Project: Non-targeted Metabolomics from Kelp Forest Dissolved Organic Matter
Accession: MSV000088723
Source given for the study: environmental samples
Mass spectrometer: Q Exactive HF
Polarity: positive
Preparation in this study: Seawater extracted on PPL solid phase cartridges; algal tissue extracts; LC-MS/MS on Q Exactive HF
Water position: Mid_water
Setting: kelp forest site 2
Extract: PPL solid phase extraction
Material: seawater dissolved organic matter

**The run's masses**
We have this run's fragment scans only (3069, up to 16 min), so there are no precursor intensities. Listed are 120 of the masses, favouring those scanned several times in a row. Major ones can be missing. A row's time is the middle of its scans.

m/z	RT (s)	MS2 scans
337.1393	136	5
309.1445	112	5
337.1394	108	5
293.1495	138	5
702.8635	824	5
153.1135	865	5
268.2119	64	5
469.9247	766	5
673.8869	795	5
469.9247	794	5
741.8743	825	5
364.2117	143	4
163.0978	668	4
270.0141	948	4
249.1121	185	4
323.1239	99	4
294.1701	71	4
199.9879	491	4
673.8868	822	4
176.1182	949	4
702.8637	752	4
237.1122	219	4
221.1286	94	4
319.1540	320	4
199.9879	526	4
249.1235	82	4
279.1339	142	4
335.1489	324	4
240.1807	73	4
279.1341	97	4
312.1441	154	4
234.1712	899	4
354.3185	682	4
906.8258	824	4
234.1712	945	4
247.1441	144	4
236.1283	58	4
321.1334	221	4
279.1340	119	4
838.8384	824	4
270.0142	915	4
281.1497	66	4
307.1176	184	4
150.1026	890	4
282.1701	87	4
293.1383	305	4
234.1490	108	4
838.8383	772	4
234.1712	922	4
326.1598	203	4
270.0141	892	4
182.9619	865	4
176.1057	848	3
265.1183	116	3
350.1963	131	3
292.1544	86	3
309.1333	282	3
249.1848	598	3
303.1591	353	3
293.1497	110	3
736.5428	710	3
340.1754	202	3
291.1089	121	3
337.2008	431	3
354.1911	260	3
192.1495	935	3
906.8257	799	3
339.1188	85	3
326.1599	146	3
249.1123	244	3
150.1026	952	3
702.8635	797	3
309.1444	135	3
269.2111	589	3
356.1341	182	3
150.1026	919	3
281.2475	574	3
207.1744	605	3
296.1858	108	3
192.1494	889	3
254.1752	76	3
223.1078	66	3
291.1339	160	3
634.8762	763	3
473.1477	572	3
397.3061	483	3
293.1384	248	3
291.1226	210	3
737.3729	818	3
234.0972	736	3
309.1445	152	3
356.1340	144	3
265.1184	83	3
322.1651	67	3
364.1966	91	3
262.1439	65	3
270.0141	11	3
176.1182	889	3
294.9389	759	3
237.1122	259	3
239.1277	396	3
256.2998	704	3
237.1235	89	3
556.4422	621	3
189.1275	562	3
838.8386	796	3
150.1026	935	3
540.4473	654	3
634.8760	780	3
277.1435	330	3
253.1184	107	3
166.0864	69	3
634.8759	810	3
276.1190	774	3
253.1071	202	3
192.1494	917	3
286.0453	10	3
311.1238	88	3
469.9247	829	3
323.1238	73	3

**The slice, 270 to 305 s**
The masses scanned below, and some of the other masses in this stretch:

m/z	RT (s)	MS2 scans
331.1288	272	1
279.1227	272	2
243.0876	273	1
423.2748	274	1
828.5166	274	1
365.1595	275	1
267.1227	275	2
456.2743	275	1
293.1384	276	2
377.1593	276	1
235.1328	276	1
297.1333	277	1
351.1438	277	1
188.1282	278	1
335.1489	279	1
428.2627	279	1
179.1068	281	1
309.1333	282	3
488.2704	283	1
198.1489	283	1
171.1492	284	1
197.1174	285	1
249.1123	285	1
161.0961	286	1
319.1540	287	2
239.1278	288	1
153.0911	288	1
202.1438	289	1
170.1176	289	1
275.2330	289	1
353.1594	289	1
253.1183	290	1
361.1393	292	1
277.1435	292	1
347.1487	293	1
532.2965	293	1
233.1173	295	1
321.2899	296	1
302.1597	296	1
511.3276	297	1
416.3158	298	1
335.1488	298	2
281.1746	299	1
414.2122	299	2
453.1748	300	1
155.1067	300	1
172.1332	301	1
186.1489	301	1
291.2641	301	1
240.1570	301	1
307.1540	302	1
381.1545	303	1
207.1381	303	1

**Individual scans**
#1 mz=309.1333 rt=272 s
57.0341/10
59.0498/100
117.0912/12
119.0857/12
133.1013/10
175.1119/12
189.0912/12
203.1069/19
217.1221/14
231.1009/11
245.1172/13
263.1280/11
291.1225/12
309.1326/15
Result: C16H21O6+; most likely C16H20O6 as [M+H]+. No structure assigned. (p = 0.95).
Annotated peaks: m/z 309.1326 C16H21O6+ (precursor); m/z 263.1280 C15H19O4+ (loss of CH2O2); m/z 245.1172 C15H17O3+ (loss of CH2O2 + H2O); m/z 217.1221 C14H17O2+ (loss of C2H4O4); m/z 203.1069 C13H15O2+; m/z 189.0912 C12H13O2+; m/z 175.1119 C12H15O+; m/z 133.1013 C10H13+; m/z 119.0857 C9H11+; m/z 117.0912 C6H13O2+; m/z 59.0498 C3H7O+; m/z 57.0341 C3H5O+

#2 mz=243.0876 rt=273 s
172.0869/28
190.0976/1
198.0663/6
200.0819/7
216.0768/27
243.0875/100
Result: Level 2: lumichrome | C12H10N4O2 | [M+H]+ | Cc1cc2nc3nc(O)nc(O)c3nc2cc1C Isomers are not excluded. (Organoheterocyclic compounds > Pteridines and derivatives).
Annotated peaks: m/z 243.0875 C12H11N4O2+ (precursor); m/z 216.0768 C11H10N3O2+ (loss of HCN); m/z 200.0819 C11H10N3O+ (loss of HNCO); m/z 198.0663 C11H8N3O+ (loss of CH3NO); m/z 172.0869 C10H10N3+ (loss of C2HNO2)

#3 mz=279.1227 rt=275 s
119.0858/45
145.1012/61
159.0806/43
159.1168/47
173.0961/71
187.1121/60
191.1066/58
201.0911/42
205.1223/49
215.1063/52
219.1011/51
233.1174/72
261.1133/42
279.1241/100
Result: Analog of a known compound (CC(C(=O)O)=C1CCC2(C)CCC(=O)C(C)C2C1=O); mass difference +13.9793, +O -H2. (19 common, 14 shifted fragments) Formula C15H18O5, [M+H]+. The formula is firmer than the structure.
Annotated peaks: m/z 279.1241 C15H19O5+ (precursor); m/z 261.1133 C15H17O4+ (loss of H2O); m/z 233.1174 C14H17O3+ (loss of CH2O2); m/z 215.1063 C14H15O2+ (loss of CH2O2 + H2O); m/z 205.1223 C13H17O2+ (loss of C2H2O3); m/z 191.1066 C12H15O2+ (loss of C3H4O3); m/z 187.1121 C13H15O+ (loss of C2H4O4); m/z 173.0961 C12H13O+; m/z 159.1168 C12H15+; m/z 159.0806 C11H11O+; m/z 145.1012 C11H13+; m/z 119.0858 C9H11+

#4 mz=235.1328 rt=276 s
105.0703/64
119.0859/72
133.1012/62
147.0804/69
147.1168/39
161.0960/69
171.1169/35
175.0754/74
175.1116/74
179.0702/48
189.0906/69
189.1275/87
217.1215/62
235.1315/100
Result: Neutral losses: CH2O2 to 189.1275, C2H6O to 189.0906, C4H8 to 179.0702, C2H4O2 to 175.1116. Small ions: 171.1169 C13H15+, 147.1168 C11H15+, 147.0804 C10H11O+, 133.1012 C10H13+, 119.0859 C9H11+, 105.0703 C8H9+.

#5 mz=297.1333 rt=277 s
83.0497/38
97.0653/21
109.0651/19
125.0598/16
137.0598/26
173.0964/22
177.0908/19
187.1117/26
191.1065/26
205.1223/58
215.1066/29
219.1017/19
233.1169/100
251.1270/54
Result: C15H21O6+; most likely C15H20O6 as [M+H]+. No structure assigned. (p = 0.98).
Annotated peaks: m/z 233.1169 C14H17O3+ (loss of CH2O2 + H2O); m/z 219.1017 C13H15O3+ (loss of C2H6O3); m/z 215.1066 C14H15O2+; m/z 205.1223 C13H17O2+ (loss of C2H4O4); m/z 191.1065 C12H15O2+; m/z 187.1117 C13H15O+; m/z 177.0908 C11H13O2+; m/z 173.0964 C12H13O+; m/z 137.0598 C8H9O2+; m/z 125.0598 C7H9O2+; m/z 109.0651 C7H9O+; m/z 97.0653 C6H9O+; m/z 83.0497 C5H7O+

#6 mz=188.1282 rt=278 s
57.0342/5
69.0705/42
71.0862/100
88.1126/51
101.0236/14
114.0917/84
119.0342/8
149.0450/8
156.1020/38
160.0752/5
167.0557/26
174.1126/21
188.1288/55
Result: C9H18NO3+; most likely C9H17NO3 as [M+H]+. No structure assigned. (p = 0.96).
Annotated peaks: m/z 188.1288 C9H18NO3+ (precursor); m/z 174.1126 C8H16NO3+ (loss of CH2); m/z 156.1020 C8H14NO2+ (loss of CH4O); m/z 114.0917 C6H12NO+ (loss of C3H6O2); m/z 101.0236 C4H5O3+ (loss of C5H13N); m/z 88.1126 C5H14N+; m/z 71.0862 C5H11+; m/z 69.0705 C5H9+; m/z 57.0342 C3H5O+

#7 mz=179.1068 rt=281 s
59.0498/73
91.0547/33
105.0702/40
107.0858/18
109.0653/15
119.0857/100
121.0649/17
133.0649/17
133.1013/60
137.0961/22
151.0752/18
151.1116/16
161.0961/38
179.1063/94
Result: Composition C11H15O2+; not identified further. (p = 1.00).
Annotated peaks: m/z 179.1063 C11H15O2+ (precursor); m/z 161.0961 C11H13O+ (loss of H2O); m/z 151.1116 C10H15O+ (loss of CO); m/z 151.0752 C9H11O2+ (loss of C2H4); m/z 137.0961 C9H13O+ (loss of C2H2O); m/z 133.1013 C10H13+ (loss of CH2O2); m/z 133.0649 C9H9O+ (loss of C2H6O); m/z 121.0649 C8H9O+ (loss of C3H6O); m/z 119.0857 C9H11+ (loss of C2H4O2); m/z 109.0653 C7H9O+ (loss of C4H6O); m/z 107.0858 C8H11+ (loss of C3H4O2); m/z 105.0702 C8H9+ (loss of C3H6O2); m/z 91.0547 C7H7+ (loss of C4H8O2); m/z 59.0498 C3H7O+

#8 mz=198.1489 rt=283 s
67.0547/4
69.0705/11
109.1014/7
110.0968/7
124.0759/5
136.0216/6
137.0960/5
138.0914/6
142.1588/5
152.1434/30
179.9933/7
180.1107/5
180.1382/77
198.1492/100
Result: Composition C11H20NO2+; not identified further. (p = 1.00).
Annotated peaks: m/z 198.1492 C11H20NO2+ (precursor); m/z 180.1382 C11H18NO+ (loss of H2O); m/z 152.1434 C10H18N+ (loss of CH2O2); m/z 142.1588 C9H20N+ (loss of C2O2); m/z 138.0914 C8H12NO+ (loss of C3H8O); m/z 137.0960 C9H13O+ (loss of C2H7NO); m/z 124.0759 C7H10NO+ (loss of C4H10O); m/z 110.0968 C7H12N+ (loss of C4H8O2); m/z 109.1014 C8H13+ (loss of C3H7NO2); m/z 69.0705 C5H9+; m/z 67.0547 C5H7+

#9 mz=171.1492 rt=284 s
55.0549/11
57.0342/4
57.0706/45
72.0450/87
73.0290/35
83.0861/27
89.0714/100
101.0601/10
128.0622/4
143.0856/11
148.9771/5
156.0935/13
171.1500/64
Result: C9H19N2O+; most likely C9H18N2O as [M+H]+. No structure assigned. (p = 0.93).
Annotated peaks: m/z 171.1500 C9H19N2O+ (precursor); m/z 89.0714 C3H9N2O+ (loss of C6H10); m/z 83.0861 C6H11+ (loss of C3H8N2O); m/z 72.0450 C3H6NO+ (loss of C6H13N); m/z 57.0706 C4H9+; m/z 57.0342 C3H5O+; m/z 55.0549 C4H7+
Chance of each structure for C9H18N2O [M+H]+: 3-Cyclohexyl-1,1-dimethylurea, CN(C)C(=O)NC1CCCCC1: 30%; not listed: 70%

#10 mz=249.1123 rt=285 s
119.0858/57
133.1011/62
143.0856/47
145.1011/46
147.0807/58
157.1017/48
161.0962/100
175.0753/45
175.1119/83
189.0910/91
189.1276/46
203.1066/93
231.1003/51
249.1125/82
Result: Composition C14H17O4+; not identified further. (p = 0.99).
Annotated peaks: m/z 249.1125 C14H17O4+ (precursor); m/z 203.1066 C13H15O2+ (loss of CH2O2); m/z 189.0910 C12H13O2+ (loss of C2H4O2); m/z 175.1119 C12H15O+ (loss of C2H2O3); m/z 175.0753 C11H11O2+ (loss of C3H6O2); m/z 161.0962 C11H13O+ (loss of C3H4O3); m/z 157.1017 C12H13+ (loss of C2H4O4); m/z 147.0807 C10H11O+; m/z 145.1011 C11H13+; m/z 143.0856 C11H11+; m/z 133.1011 C10H13+; m/z 119.0858 C9H11+

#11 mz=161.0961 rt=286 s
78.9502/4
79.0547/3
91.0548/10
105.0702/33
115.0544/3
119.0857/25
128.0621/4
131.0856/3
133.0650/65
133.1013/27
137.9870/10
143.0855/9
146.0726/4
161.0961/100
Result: Composition C11H13O+; not identified further. (p = 1.00).
Annotated peaks: m/z 161.0961 C11H13O+ (precursor); m/z 143.0855 C11H11+ (loss of H2O); m/z 133.1013 C10H13+ (loss of CO); m/z 133.0650 C9H9O+ (loss of C2H4); m/z 131.0856 C10H11+ (loss of CH2O); m/z 119.0857 C9H11+ (loss of C2H2O); m/z 115.0544 C9H7+ (loss of C2H6O); m/z 105.0702 C8H9+ (loss of C3H4O); m/z 91.0548 C7H7+ (loss of C4H6O); m/z 79.0547 C6H7+ (loss of C5H6O)

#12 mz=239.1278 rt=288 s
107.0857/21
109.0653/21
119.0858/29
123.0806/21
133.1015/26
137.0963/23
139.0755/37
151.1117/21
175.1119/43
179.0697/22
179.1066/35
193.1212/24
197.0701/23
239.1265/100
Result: Neutral losses: C2H4O2 to 179.1066, CH2O2 + H2O to 175.1119, C5H8O4 to 107.0857. Small ions: 151.1117 C10H15O+, 137.0963 C9H13O+, 133.1015 C10H13+, 123.0806 C8H11O+, 119.0858 C9H11+, 109.0653 C7H9O+, 107.0857 C8H11+.

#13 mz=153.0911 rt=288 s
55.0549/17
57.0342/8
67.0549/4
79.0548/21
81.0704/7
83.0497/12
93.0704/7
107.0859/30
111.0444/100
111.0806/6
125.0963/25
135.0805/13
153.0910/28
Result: Composition C9H13O2+; not identified further. May be an in-source fragment. (p = 1.00).
Annotated peaks: m/z 153.0910 C9H13O2+ (precursor); m/z 135.0805 C9H11O+ (loss of H2O); m/z 125.0963 C8H13O+ (loss of CO); m/z 111.0806 C7H11O+ (loss of C2H2O); m/z 111.0444 C6H7O2+ (loss of C3H6); m/z 107.0859 C8H11+ (loss of CH2O2); m/z 93.0704 C7H9+ (loss of C2H4O2); m/z 83.0497 C5H7O+ (loss of C4H6O); m/z 81.0704 C6H9+ (loss of C3H4O2); m/z 79.0548 C6H7+ (loss of C3H6O2); m/z 67.0549 C5H7+ (loss of C4H6O2); m/z 57.0342 C3H5O+ (loss of C6H8O); m/z 55.0549 C4H7+ (loss of C5H6O2)

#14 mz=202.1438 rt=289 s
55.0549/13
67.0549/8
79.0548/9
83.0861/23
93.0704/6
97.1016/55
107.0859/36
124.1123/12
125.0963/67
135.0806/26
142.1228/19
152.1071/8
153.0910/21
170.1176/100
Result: Composition C10H20NO3+; not identified further. (p = 1.00). Likely class: Fatty Acyls.
Annotated peaks: m/z 170.1176 C9H16NO2+ (loss of CH4O); m/z 153.0910 C9H13O2+; m/z 152.1071 C9H14NO+; m/z 142.1228 C8H16NO+ (loss of C2H4O2); m/z 135.0806 C9H11O+; m/z 125.0963 C8H13O+ (loss of C2H7NO2); m/z 124.1123 C8H14N+ (loss of C2H6O3); m/z 107.0859 C8H11+; m/z 97.1016 C7H13+; m/z 93.0704 C7H9+; m/z 83.0861 C6H11+; m/z 79.0548 C6H7+; m/z 67.0549 C5H7+; m/z 55.0549 C4H7+

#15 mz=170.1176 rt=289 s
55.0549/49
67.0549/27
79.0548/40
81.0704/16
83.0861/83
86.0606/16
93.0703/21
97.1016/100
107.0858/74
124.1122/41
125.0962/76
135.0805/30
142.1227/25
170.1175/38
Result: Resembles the [M+H-H2O]+ spectrum of Azelaic acid (O=C(O)CCCCCCCC(=O)O, m/z 171.1016); the precursor differs by +HN -O. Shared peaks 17, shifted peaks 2. That gives C9H16NO2+. The formula is firmer than the structure.
Annotated peaks: m/z 170.1175 C9H16NO2+ (precursor); m/z 135.0805 C9H11O+ (loss of H2O + NH3); m/z 125.0962 C8H13O+ (loss of CH3NO); m/z 124.1122 C8H14N+ (loss of CH2O2); m/z 107.0858 C8H11+ (loss of CH5NO2); m/z 97.1016 C7H13+ (loss of C2H3NO2); m/z 93.0703 C7H9+ (loss of C2H7NO2); m/z 86.0606 C4H8NO+ (loss of C5H8O); m/z 83.0861 C6H11+ (loss of C3H5NO2); m/z 81.0704 C6H9+ (loss of C3H7NO2); m/z 79.0548 C6H7+ (loss of C3H9NO2); m/z 67.0549 C5H7+; m/z 55.0549 C4H7+

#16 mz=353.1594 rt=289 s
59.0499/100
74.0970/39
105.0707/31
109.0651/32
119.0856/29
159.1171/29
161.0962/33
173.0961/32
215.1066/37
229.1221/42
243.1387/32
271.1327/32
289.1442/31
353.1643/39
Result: C18H25O7+; most likely C18H24O7 as [M+H]+. No structure assigned. (p = 0.88).
Annotated peaks: m/z 353.1643 C18H25O7+ (precursor); m/z 289.1442 C17H21O4+ (loss of CH2O2 + H2O); m/z 271.1327 C17H19O3+; m/z 243.1387 C16H19O2+; m/z 229.1221 C15H17O2+; m/z 215.1066 C14H15O2+; m/z 173.0961 C12H13O+; m/z 161.0962 C11H13O+; m/z 159.1171 C12H15+; m/z 119.0856 C9H11+; m/z 109.0651 C7H9O+; m/z 105.0707 C8H9+; m/z 59.0499 C3H7O+

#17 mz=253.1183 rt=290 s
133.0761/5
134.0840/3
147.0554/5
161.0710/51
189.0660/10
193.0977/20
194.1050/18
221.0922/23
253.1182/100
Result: C12H17N2O4+; most likely C12H16N2O4 as [M+H]+. No structure assigned. (p = 0.99).
Annotated peaks: m/z 253.1182 C12H17N2O4+ (precursor); m/z 221.0922 C11H13N2O3+ (loss of CH4O); m/z 194.1050 C10H14N2O2+•; m/z 193.0977 C10H13N2O2+ (loss of C2H4O2); m/z 189.0660 C10H9N2O2+; m/z 161.0710 C9H9N2O+ (loss of C3H8O3); m/z 147.0554 C8H7N2O+; m/z 133.0761 C8H9N2+
Chance of each structure for C12H16N2O4 [M+H]+: methyl 3-[5-(3-methoxy-3-oxopropyl)pyrazin-2-yl]propanoate, COC(=O)CCc1cnc(CCC(=O)OC)cn1: 11%; not listed: 89%

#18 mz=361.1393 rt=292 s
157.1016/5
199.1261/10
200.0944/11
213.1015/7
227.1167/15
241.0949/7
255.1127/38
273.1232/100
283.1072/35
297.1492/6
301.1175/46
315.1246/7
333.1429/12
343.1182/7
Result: C18H21N2O6+; most likely C18H20N2O6 as [M+H]+. No structure assigned. (p = 0.92).
Annotated peaks: m/z 273.1232 C15H17N2O3+ (loss of C3H4O3); m/z 255.1127 C15H15N2O2+; m/z 227.1167 C11H17NO4+•; m/z 200.0944 C12H12N2O+•; m/z 157.1016 C12H13+
Chance of each structure for C18H20N2O6 [M+H]+: CC1=C(CCC(=O)O)C(=Cc2[nH]c(C=O)c(C)c2CCC(=O)O)NC1=O (in silico): 9%; Cc1c(-c2[nH]c(C=O)c(CCC(=O)O)c2C)[nH]c(C=O)c1CCC(=O)O (in silico): 3%; Cc1c(C=O)[nH]c(-c2[nH]c(C=O)c(C)c2CCC(=O)O)c1CCC(=O)O (in silico): 3%; not listed: 85%

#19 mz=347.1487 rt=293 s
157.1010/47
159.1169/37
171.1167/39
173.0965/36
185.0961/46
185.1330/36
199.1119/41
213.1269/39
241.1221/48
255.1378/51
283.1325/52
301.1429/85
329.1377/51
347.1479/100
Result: C19H23O6+; most likely C19H22O6 as [M+H]+. No structure assigned. (p = 0.87).
Annotated peaks: m/z 347.1479 C19H23O6+ (precursor); m/z 255.1378 C17H19O2+ (loss of C2H4O4); m/z 241.1221 C16H17O2+; m/z 199.1119 C14H15O+; m/z 185.1330 C14H17+; m/z 185.0961 C13H13O+; m/z 173.0965 C12H13O+; m/z 171.1167 C13H15+; m/z 159.1169 C12H15+; m/z 157.1010 C12H13+

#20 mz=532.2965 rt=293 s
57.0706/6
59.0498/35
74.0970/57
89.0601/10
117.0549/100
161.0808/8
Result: Ion formula probably C22H46NO13+. (p = 0.76). Likely class: Carboxylic acids and derivatives.
Annotated peaks: m/z 161.0808 C7H13O4+; m/z 117.0549 C5H9O3+; m/z 89.0601 C4H9O2+; m/z 59.0498 C3H7O+; m/z 57.0706 C4H9+

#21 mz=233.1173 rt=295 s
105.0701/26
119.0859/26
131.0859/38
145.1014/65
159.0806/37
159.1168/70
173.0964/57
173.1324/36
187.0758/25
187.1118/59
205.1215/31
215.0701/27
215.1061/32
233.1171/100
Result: Composition C14H17O3+; not identified further. (p = 1.00).
Annotated peaks: m/z 233.1171 C14H17O3+ (precursor); m/z 187.1118 C13H15O+ (loss of CH2O2); m/z 187.0758 C12H11O2+ (loss of C2H6O); m/z 173.0964 C12H13O+ (loss of C2H4O2); m/z 159.1168 C12H15+ (loss of C2H2O3); m/z 159.0806 C11H11O+ (loss of C3H6O2); m/z 145.1014 C11H13+ (loss of C3H4O3); m/z 131.0859 C10H11+; m/z 119.0859 C9H11+; m/z 105.0701 C8H9+

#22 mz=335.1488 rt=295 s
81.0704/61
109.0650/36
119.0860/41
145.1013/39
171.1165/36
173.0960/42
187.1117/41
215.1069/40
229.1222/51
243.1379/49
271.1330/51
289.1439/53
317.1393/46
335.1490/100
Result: C18H23O6+; most likely C18H22O6 as [M+H]+. No structure assigned. (p = 0.84).
Annotated peaks: m/z 335.1490 C18H23O6+ (precursor); m/z 317.1393 C18H21O5+ (loss of H2O); m/z 289.1439 C17H21O4+ (loss of CH2O2); m/z 271.1330 C17H19O3+ (loss of CH2O2 + H2O); m/z 243.1379 C16H19O2+ (loss of C2H4O4); m/z 229.1222 C15H17O2+; m/z 215.1069 C14H15O2+; m/z 187.1117 C13H15O+; m/z 173.0960 C12H13O+; m/z 171.1165 C13H15+; m/z 145.1013 C11H13+; m/z 119.0860 C9H11+; m/z 109.0650 C7H9O+; m/z 81.0704 C6H9+

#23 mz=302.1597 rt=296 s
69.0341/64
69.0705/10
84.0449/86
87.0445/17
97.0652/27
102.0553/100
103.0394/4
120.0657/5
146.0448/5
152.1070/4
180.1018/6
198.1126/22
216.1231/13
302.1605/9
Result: C14H24NO6+; most likely C14H23NO6 as [M+H]+. No structure assigned. (p = 0.90).
Annotated peaks: m/z 302.1605 C14H24NO6+ (precursor); m/z 216.1231 C10H18NO4+ (loss of C4H6O2); m/z 198.1126 C10H16NO3+; m/z 180.1018 C10H14NO2+; m/z 152.1070 C9H14NO+; m/z 146.0448 C5H8NO4+; m/z 120.0657 C4H10NO3+; m/z 103.0394 C4H7O3+; m/z 102.0553 C4H8NO2+; m/z 97.0652 C6H9O+; m/z 87.0445 C4H7O2+; m/z 84.0449 C4H6NO+; m/z 69.0705 C5H9+; m/z 69.0341 C4H5O+

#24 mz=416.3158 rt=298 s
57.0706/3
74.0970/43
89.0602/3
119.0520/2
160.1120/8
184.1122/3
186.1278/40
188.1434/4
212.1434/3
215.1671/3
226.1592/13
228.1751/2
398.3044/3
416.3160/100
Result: Composition C26H42NO3+; not identified further. (p = 0.97).
Annotated peaks: m/z 416.3160 C26H42NO3+ (precursor); m/z 228.1751 C16H22N+; m/z 226.1592 C16H20N+; m/z 212.1434 C15H18N+; m/z 188.1434 C13H18N+; m/z 186.1278 C13H16N+; m/z 184.1122 C13H14N+; m/z 160.1120 C11H14N+; m/z 74.0970 C4H12N+; m/z 57.0706 C4H9+

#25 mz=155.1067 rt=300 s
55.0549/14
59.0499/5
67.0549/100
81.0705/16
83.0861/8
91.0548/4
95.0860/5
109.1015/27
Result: C9H15O2+; most likely C9H14O2 as [M+H]+. No structure assigned. (p = 0.91).
Annotated peaks: m/z 109.1015 C8H13+ (loss of CH2O2); m/z 95.0860 C7H11+ (loss of C2H4O2); m/z 91.0548 C7H7+; m/z 83.0861 C6H11+ (loss of C3H4O2); m/z 81.0705 C6H9+ (loss of C3H6O2); m/z 67.0549 C5H7+ (loss of C4H8O2); m/z 59.0499 C3H7O+ (loss of C6H8O); m/z 55.0549 C4H7+

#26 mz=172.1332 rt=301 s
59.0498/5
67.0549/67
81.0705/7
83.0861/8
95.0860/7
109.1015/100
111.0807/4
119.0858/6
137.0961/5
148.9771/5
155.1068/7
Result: Elutes with scan 25, and the two masses fit one molecule, C9H14O2, as [M+H]+ there and [M+NH4]+ here. The ion is then C9H18NO2+.
Annotated peaks: m/z 155.1068 C9H15O2+ (loss of NH3); m/z 137.0961 C9H13O+ (loss of H2O + NH3); m/z 119.0858 C9H11+ (loss of 2 H2O + NH3); m/z 111.0807 C7H11O+ (loss of C2H7NO); m/z 109.1015 C8H13+ (loss of CH5NO2); m/z 95.0860 C7H11+ (loss of C2H7NO2); m/z 83.0861 C6H11+ (loss of C3H7NO2); m/z 81.0705 C6H9+ (loss of C3H9NO2); m/z 67.0549 C5H7+; m/z 59.0498 C3H7O+

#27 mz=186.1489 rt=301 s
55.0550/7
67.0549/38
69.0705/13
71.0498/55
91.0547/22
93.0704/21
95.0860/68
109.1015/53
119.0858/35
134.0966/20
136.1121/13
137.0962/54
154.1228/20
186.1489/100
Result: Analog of gabapentin (NCC1(CC(=O)O)CCCCC1); mass difference +14.0157, +CH2. (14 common, 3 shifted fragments) Ion C10H20NO2+, neutral C10H19NO2. The scaffold is a hypothesis.
Annotated peaks: m/z 186.1489 C10H20NO2+ (precursor); m/z 154.1228 C9H16NO+ (loss of CH4O); m/z 137.0962 C9H13O+; m/z 136.1121 C9H14N+; m/z 119.0858 C9H11+; m/z 109.1015 C8H13+ (loss of C2H7NO2); m/z 95.0860 C7H11+ (loss of C3H9NO2); m/z 93.0704 C7H9+; m/z 91.0547 C7H7+; m/z 71.0498 C4H7O+; m/z 69.0705 C5H9+; m/z 67.0549 C5H7+; m/z 55.0550 C4H7+

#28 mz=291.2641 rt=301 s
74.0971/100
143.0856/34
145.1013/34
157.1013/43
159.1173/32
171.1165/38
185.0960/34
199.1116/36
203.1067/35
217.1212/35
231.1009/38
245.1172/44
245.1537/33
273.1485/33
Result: Small ions: 74.0971 C4H12N+.

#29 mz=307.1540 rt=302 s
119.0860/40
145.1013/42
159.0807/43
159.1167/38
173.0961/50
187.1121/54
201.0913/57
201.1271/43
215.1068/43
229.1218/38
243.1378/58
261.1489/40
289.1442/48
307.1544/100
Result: C17H23O5+; most likely C17H22O5 as [M+H]+. No structure assigned. (p = 0.76).
Annotated peaks: m/z 307.1544 C17H23O5+ (precursor); m/z 289.1442 C17H21O4+ (loss of H2O); m/z 261.1489 C16H21O3+ (loss of CH2O2); m/z 243.1378 C16H19O2+ (loss of CH2O2 + H2O); m/z 215.1068 C14H15O2+ (loss of C3H8O3); m/z 201.1271 C14H17O+; m/z 201.0913 C13H13O2+; m/z 187.1121 C13H15O+; m/z 173.0961 C12H13O+; m/z 159.1167 C12H15+; m/z 159.0807 C11H11O+; m/z 145.1013 C11H13+; m/z 119.0860 C9H11+

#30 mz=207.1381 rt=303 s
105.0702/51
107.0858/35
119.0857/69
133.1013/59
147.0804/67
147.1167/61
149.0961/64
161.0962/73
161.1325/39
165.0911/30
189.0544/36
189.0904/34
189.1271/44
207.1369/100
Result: Neutral losses: H2O to 189.1271, CH2O2 to 161.1325, C2H6O to 161.0962, C2H4O2 to 147.1167. Formula candidates: C13H19O2+, score 0.91. Under C13H19O2+: fragments: 189.1271 C13H17O+, 165.0911 C10H13O2+, 161.1325 C12H17+, 161.0962 C11H13O+, 149.0961 C10H13O+, 147.1167 C11H15+, 147.0804 C10H11O+, 133.1013 C10H13+, 119.0857 C9H11+, 107.0858 C8H11+, 105.0702 C8H9+.

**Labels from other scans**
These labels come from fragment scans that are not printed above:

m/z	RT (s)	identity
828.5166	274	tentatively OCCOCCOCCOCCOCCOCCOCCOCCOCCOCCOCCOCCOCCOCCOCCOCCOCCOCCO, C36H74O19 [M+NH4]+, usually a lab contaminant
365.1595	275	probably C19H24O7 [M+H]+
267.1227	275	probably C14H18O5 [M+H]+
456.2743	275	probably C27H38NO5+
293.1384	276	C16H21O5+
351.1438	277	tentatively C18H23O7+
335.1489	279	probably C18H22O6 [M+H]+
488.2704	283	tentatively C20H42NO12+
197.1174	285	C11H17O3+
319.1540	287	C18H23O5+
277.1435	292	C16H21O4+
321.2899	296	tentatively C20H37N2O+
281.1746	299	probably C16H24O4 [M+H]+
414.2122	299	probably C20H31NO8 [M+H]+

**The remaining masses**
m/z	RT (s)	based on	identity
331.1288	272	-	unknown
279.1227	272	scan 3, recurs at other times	probably C15H18O5 [M+H]+ (perhaps background, or a peak's tail)
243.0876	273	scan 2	putatively lumichrome, C12H10N4O2 [M+H]+
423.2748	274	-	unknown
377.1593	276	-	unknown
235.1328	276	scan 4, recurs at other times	unknown (perhaps background, or a peak's tail)
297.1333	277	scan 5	probably C15H20O6 [M+H]+
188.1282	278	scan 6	probably C9H17NO3 [M+H]+
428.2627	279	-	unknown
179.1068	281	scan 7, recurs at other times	C11H15O2+ (perhaps background, or a peak's tail)
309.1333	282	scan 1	probably C16H20O6 [M+H]+
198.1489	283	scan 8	C11H20NO2+
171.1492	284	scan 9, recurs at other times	probably C9H18N2O [M+H]+ (perhaps background, or a peak's tail)
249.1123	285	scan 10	C14H17O4+
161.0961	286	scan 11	C11H13O+
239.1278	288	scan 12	unknown
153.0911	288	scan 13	C9H13O2+
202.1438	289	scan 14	C10H20NO3+
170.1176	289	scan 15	C9H16NO2+
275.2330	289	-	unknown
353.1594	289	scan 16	probably C18H24O7 [M+H]+
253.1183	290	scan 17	probably C12H16N2O4 [M+H]+
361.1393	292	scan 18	probably C18H20N2O6 [M+H]+
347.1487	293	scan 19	probably C19H22O6 [M+H]+
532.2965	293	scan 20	tentatively C22H46NO13+
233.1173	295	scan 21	C14H17O3+
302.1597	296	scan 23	probably C14H23NO6 [M+H]+
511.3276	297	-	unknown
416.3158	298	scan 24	C26H42NO3+
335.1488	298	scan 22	probably C18H22O6 [M+H]+
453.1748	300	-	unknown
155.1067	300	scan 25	probably C9H14O2 [M+H]+
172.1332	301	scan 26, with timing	probably [M+NH4]+ of the molecule that gives 155.1067 (C9H14O2)
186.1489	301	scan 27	C10H20NO2+
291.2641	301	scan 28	unknown
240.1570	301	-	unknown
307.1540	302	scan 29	probably C17H22O5 [M+H]+
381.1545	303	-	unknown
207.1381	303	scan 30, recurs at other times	unknown (perhaps background, or a peak's tail)

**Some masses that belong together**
- At 300 s, 2 masses probably come from one molecule, C9H14O2: 155.1067 [M+H]+ and 172.1332 [M+NH4]+.